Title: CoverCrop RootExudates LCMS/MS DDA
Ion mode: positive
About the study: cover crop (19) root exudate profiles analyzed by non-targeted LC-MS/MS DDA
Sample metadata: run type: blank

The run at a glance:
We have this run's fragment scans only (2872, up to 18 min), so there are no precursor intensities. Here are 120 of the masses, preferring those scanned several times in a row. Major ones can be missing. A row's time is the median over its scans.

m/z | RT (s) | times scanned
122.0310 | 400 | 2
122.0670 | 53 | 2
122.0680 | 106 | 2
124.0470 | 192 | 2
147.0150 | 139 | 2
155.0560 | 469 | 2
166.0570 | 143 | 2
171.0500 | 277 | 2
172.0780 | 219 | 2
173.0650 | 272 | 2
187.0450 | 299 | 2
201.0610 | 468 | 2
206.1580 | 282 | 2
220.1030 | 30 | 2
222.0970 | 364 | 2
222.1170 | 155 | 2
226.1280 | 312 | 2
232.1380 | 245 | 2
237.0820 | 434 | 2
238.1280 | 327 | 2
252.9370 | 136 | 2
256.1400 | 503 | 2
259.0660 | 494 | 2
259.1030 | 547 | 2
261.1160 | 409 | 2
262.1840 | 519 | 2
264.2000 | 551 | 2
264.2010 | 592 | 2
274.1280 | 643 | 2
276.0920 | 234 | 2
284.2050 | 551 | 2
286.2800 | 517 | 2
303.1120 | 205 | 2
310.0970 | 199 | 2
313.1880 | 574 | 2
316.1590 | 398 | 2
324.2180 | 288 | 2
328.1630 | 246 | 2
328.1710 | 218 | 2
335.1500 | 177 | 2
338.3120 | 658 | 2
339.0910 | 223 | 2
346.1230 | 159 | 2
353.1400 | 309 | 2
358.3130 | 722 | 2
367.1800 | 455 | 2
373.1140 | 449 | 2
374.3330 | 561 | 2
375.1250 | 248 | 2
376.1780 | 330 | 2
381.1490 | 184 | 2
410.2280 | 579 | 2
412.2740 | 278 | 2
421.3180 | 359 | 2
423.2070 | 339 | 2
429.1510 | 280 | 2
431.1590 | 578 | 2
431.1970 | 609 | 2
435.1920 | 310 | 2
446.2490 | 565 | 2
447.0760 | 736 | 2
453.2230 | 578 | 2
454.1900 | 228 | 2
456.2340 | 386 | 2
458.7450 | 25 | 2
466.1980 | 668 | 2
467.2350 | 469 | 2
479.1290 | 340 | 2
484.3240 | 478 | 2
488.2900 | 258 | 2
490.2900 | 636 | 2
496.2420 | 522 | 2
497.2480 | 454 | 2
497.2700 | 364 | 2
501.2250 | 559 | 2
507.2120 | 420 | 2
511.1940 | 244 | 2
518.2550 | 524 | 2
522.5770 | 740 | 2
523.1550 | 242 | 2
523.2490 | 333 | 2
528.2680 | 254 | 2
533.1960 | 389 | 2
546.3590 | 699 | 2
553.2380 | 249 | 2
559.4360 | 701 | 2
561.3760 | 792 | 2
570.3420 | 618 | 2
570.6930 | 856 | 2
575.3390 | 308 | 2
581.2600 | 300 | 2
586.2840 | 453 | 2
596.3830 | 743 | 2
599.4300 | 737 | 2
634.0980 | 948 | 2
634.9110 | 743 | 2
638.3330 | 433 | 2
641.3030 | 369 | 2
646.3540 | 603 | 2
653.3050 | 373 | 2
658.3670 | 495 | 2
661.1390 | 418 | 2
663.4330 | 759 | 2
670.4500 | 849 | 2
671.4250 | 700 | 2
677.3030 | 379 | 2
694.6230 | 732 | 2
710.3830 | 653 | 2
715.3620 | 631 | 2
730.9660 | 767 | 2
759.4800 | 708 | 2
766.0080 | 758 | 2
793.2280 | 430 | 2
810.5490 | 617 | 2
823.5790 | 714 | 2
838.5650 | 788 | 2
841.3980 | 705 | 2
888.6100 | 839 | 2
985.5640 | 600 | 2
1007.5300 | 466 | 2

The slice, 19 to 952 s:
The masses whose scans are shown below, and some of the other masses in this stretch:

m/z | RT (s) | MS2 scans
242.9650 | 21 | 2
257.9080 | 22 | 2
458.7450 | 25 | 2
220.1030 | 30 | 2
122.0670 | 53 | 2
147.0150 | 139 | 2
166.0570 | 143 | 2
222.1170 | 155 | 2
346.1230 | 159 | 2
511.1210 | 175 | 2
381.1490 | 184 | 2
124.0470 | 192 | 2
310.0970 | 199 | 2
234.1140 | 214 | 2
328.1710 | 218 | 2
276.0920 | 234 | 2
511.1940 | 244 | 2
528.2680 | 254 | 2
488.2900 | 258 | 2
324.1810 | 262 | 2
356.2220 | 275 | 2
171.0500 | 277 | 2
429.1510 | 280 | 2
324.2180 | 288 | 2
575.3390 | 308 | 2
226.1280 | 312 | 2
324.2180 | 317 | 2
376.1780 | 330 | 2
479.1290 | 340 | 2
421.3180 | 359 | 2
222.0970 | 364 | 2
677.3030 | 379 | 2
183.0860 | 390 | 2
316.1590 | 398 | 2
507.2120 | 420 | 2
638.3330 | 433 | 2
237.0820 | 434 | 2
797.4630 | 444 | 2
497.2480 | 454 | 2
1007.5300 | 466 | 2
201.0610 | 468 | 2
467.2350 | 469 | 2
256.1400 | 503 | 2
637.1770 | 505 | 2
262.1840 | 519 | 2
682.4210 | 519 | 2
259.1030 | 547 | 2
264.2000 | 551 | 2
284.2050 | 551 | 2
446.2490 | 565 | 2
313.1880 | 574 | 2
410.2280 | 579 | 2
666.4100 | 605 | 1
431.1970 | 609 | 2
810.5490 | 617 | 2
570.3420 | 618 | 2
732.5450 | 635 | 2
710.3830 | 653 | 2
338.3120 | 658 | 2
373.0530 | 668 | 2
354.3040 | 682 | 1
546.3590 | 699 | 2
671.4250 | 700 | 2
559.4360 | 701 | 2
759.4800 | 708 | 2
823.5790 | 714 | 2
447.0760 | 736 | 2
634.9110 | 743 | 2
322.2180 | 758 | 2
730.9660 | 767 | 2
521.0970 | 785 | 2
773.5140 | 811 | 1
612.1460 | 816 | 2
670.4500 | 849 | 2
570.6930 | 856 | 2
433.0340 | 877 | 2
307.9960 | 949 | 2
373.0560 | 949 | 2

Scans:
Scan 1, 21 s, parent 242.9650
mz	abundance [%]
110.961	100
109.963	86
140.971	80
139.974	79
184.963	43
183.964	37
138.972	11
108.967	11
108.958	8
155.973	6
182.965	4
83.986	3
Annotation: Reads as inorganic or metal-containing ion. Estimated probability 0.80.

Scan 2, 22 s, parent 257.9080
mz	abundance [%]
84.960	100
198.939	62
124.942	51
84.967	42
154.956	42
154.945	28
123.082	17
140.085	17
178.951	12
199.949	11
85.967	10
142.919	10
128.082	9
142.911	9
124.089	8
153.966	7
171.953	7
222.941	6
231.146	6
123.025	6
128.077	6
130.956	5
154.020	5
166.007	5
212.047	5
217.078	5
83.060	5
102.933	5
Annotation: Reads as inorganic or metal-containing ion. Estimated probability 0.65.

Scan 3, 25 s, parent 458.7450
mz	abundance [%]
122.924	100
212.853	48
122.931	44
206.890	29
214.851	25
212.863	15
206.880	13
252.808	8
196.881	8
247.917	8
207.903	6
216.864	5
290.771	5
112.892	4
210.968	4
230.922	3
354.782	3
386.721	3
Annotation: Reads as inorganic or metal-containing ion. Estimated probability 0.80.

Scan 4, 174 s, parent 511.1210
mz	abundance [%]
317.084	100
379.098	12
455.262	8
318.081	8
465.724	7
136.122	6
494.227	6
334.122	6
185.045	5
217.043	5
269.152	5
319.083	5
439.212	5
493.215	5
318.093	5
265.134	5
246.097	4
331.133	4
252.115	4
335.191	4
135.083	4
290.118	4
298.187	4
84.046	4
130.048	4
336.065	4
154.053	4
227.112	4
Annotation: Ion formula probably C24H24NaO11+.

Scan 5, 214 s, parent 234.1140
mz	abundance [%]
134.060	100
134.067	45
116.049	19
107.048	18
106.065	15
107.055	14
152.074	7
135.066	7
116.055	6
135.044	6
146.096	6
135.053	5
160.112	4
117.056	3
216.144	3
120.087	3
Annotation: Ion formula probably C13H16NO3+. Estimated probability 0.60.
Peaks: 106.065 C7H8N+; 107.048 C7H7O+; 116.049 C8H6N+; 134.060 C8H8NO+; 135.044 C8H7O2+ (loss of C5H9NO); 146.096 C10H12N+ (loss of C3H4O3)

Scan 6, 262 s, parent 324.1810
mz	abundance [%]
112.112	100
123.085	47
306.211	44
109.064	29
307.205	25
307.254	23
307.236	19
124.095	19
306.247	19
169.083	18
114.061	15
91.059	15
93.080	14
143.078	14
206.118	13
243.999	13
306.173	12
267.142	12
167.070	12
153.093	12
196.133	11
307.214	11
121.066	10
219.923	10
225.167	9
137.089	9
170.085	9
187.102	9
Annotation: Ion formula probably C17H26NO5+. This spectrum alone may not be enough to confirm it.

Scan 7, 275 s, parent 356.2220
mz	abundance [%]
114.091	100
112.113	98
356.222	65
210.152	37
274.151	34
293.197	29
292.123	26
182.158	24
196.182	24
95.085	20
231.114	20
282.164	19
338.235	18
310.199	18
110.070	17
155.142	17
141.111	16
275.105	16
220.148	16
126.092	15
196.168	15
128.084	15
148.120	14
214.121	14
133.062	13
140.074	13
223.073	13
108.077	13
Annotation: Ion formula probably C22H30NO3+.

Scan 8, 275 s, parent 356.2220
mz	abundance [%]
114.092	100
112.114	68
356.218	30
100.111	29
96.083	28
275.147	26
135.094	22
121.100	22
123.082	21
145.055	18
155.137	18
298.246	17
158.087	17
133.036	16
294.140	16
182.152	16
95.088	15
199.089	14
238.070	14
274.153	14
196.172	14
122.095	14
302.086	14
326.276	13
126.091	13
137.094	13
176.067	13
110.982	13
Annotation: Ion formula probably C22H30NO3+. Some main peaks are unassigned, so the spectrum may be mixed.

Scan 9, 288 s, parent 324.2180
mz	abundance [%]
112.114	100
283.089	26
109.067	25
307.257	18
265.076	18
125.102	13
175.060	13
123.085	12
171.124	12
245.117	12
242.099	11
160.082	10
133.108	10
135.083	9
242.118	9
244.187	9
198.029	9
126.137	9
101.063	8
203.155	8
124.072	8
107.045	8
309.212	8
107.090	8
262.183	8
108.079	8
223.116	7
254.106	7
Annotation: Ion formula probably C18H30NO4+. Some main peaks are unassigned, so the spectrum may be mixed.

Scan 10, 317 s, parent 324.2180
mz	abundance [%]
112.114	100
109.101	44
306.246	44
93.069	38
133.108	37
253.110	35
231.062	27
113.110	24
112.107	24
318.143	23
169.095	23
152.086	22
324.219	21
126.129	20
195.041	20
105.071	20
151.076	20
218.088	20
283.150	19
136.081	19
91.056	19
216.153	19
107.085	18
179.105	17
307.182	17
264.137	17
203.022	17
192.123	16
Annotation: Ion formula probably C18H30NO4+. A better scan would help confirm this. Some main peaks are unassigned, so the spectrum may be mixed.

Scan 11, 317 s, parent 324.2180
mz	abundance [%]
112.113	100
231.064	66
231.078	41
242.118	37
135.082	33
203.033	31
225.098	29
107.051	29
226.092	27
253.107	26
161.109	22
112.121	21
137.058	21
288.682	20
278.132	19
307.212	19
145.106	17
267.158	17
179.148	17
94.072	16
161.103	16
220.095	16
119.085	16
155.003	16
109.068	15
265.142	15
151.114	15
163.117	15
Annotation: Ion formula probably C18H30NO4+. A better scan would help confirm this. Some main peaks are unassigned, so the spectrum may be mixed.

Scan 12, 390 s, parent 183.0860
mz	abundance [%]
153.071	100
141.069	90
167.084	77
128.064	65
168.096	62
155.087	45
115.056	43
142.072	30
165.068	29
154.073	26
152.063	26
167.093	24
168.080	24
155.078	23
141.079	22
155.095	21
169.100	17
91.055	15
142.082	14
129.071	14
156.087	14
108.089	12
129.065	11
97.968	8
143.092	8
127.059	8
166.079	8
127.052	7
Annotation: Ion formula probably C6H15O6+. Some main peaks are unassigned, so the spectrum may be mixed.

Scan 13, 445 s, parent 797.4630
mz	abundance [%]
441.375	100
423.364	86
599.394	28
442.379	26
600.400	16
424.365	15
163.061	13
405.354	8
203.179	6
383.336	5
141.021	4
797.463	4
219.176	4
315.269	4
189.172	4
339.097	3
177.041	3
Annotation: Tentatively Soyasaponin III, CC1(C)CC(O)C2(C)CCC3(C)C(=CCC4C5(C)CCC(OC6OC(C(=O)O)C(O)C(O)C6OC6OC(CO)C(O)C(O)C6O)C(C)(CO)C5CCC43C)C2C1 or a related isomer (C42H68O14, [M+H]+). Estimated probability 0.64.
Peaks: 163.061 C6H11O5+; 203.179 C15H23+; 423.364 C30H47O+; 441.375 C30H49O2+; 797.463 precursor

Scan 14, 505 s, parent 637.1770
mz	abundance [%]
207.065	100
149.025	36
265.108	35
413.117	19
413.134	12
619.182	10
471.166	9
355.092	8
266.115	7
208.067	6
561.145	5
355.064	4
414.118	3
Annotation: Ion formula probably C29H33O16+. Estimated probability 0.55.
Peaks: 207.065 C11H11O4+; 265.108 C14H17O5+; 355.064 C15H15O10+; 413.134 C26H21O5+; 471.166 C25H27O9+; 561.145 C23H29O16+ (loss of C6H4)

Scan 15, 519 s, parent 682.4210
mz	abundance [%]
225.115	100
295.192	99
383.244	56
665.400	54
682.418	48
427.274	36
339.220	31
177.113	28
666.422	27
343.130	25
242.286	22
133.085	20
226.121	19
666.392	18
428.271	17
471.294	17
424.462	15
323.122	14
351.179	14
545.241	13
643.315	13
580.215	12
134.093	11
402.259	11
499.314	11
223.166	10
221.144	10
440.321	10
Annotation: Ion formula probably C29H64NO16+. This spectrum alone may not be enough to confirm it. Estimated probability 0.67.
Peaks: 133.085 C6H13O3+; 177.113 C8H17O4+; 242.286 C16H36N+; 295.192 C17H27O4+; 351.179 C19H27O6+; 440.321 C21H46NO8+; 665.400 C29H61O16+ (loss of NH3); 666.392 C28H60NO16+ (loss of CH4); 682.418 precursor

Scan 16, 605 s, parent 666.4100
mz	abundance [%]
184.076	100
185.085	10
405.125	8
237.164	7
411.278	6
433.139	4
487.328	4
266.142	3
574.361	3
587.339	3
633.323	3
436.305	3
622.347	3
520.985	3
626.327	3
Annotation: A weak lead: PC 28:6, C36H60NO8P, [M+H]+. Estimated probability 0.51.
Peaks: 184.076 C12H10NO+; 237.164 C18H21+

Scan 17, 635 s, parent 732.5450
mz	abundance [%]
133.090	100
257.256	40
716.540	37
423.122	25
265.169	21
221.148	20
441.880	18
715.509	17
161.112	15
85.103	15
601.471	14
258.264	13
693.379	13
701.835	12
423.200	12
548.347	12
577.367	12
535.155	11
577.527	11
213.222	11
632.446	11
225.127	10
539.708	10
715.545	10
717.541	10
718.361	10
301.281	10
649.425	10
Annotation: Ion formula probably C36H78NO13+.

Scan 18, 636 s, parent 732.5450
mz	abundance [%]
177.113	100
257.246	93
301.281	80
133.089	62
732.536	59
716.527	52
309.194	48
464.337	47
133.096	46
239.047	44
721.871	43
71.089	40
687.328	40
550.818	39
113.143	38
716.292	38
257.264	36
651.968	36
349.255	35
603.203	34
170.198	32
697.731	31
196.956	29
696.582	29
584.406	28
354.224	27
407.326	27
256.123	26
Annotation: Ion formula C36H78NO13+; adduct and structure open. A better scan would help confirm this.

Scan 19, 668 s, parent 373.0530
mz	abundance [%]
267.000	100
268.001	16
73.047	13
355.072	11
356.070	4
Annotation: Reads as siloxane background ion. Estimated probability 0.95.

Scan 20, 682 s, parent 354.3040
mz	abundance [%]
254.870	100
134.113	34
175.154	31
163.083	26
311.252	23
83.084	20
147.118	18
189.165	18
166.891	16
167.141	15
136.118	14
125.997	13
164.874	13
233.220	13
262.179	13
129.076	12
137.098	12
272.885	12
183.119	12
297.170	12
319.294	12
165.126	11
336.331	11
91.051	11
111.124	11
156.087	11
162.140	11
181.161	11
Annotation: Ion formula probably C21H40NO3+. A better scan would help confirm this. Some main peaks are unassigned, so the spectrum may be mixed.

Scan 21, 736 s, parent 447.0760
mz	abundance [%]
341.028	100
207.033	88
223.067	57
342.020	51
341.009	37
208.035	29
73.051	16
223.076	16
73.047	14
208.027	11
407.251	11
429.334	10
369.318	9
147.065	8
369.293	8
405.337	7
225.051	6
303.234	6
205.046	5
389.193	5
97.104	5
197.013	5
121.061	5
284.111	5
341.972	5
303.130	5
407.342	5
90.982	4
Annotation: Reads as siloxane background ion. A better scan would help confirm this. Estimated probability 0.93.

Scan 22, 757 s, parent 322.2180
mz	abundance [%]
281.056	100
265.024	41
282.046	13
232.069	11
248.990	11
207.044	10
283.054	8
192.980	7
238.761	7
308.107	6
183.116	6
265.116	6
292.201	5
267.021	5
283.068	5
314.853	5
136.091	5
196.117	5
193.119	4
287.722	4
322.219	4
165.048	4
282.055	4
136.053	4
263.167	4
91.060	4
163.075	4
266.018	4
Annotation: Reads as siloxane background ion. A better scan would help confirm this. Estimated probability 0.93.

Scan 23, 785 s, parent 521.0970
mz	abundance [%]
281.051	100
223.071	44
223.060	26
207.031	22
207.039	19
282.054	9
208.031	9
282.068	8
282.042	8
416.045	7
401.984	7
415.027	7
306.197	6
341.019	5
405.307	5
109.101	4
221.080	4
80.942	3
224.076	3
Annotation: Reads as siloxane background ion. A better scan would help confirm this. Estimated probability 0.93.

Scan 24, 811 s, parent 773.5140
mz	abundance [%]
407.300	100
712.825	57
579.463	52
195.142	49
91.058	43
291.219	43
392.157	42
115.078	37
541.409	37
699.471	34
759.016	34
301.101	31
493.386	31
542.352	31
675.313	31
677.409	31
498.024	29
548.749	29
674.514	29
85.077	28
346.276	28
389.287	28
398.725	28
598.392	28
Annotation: Ion formula probably C40H78KO11+. Another ion of the same compound would help confirm this.

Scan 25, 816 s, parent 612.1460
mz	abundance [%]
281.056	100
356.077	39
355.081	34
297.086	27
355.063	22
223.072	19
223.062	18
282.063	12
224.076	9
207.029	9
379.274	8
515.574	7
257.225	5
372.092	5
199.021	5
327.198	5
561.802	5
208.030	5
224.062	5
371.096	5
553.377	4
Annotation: Reads as siloxane background ion. A better scan would help confirm this. Estimated probability 0.93.

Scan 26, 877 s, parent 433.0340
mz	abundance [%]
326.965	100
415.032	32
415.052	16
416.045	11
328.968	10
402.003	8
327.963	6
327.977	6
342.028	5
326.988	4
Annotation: Reads as inorganic or metal-containing ion. A better scan would help confirm this. Estimated probability 0.69.

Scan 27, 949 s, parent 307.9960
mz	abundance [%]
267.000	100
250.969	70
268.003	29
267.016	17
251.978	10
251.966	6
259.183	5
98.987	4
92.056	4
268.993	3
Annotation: Reads as siloxane background ion. Estimated probability 0.95.

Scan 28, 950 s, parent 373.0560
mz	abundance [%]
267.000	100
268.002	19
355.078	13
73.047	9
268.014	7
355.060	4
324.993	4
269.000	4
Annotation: Reads as siloxane background ion. Estimated probability 0.95.

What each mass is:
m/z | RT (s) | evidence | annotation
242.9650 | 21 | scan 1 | probably an inorganic or metal-containing ion
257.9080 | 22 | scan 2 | probably an inorganic or metal-containing ion
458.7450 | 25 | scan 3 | probably an inorganic or metal-containing ion
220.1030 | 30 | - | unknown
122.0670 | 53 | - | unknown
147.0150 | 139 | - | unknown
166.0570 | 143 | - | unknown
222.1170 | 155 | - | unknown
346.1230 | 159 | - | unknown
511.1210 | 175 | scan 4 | tentatively C24H24NaO11+
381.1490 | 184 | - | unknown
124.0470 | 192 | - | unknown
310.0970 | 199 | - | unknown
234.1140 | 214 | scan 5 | tentatively C13H16NO3+
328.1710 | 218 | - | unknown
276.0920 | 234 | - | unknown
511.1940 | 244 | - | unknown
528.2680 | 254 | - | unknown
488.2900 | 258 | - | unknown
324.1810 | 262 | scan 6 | tentatively C17H26NO5+
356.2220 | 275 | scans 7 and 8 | tentatively C22H30NO3+
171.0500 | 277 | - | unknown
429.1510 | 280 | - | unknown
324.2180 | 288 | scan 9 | tentatively C18H30NO4+ (the spectrum may be mixed)
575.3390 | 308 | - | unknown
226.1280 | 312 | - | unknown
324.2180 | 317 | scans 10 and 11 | tentatively C18H30NO4+ (the spectrum may be mixed)
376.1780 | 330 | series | likely an ethoxylated polymer, one of a series 44.026 Da apart in neutral mass
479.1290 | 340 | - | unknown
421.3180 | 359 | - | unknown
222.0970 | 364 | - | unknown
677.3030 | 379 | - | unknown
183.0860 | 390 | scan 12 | tentatively C6H15O6+ (the spectrum may be mixed)
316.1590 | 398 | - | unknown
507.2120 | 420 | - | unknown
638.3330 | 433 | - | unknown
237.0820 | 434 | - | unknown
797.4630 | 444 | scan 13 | tentatively Soyasaponin III or an isomer, C42H68O14 [M+H]+
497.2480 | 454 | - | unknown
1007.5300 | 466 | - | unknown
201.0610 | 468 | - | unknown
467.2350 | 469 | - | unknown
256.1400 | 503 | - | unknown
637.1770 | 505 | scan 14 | tentatively C29H33O16+
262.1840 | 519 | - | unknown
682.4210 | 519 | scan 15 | tentatively C29H64NO16+
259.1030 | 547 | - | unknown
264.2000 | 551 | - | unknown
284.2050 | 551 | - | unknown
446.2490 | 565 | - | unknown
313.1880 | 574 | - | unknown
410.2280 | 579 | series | likely an ethoxylated polymer, one of a series 44.026 Da apart in neutral mass
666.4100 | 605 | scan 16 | tentatively PC 28:6, C36H60NO8P [M+H]+
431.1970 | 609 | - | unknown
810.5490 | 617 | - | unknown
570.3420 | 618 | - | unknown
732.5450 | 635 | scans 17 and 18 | tentatively C36H78NO13+
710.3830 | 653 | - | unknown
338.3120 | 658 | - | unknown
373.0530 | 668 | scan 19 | probably a siloxane background ion
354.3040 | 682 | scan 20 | tentatively C21H40NO3+ (the spectrum may be mixed)
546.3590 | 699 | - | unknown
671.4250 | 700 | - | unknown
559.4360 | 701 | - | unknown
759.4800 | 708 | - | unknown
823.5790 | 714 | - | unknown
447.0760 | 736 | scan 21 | probably a siloxane background ion
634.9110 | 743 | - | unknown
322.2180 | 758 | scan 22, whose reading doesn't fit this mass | unknown
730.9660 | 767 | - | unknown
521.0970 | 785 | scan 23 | probably a siloxane background ion
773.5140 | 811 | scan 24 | tentatively C40H78KO11+
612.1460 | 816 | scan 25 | probably a siloxane background ion
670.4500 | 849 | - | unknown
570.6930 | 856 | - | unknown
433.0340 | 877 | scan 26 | probably an inorganic or metal-containing ion
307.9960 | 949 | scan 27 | probably a siloxane background ion
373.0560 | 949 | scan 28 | probably a siloxane background ion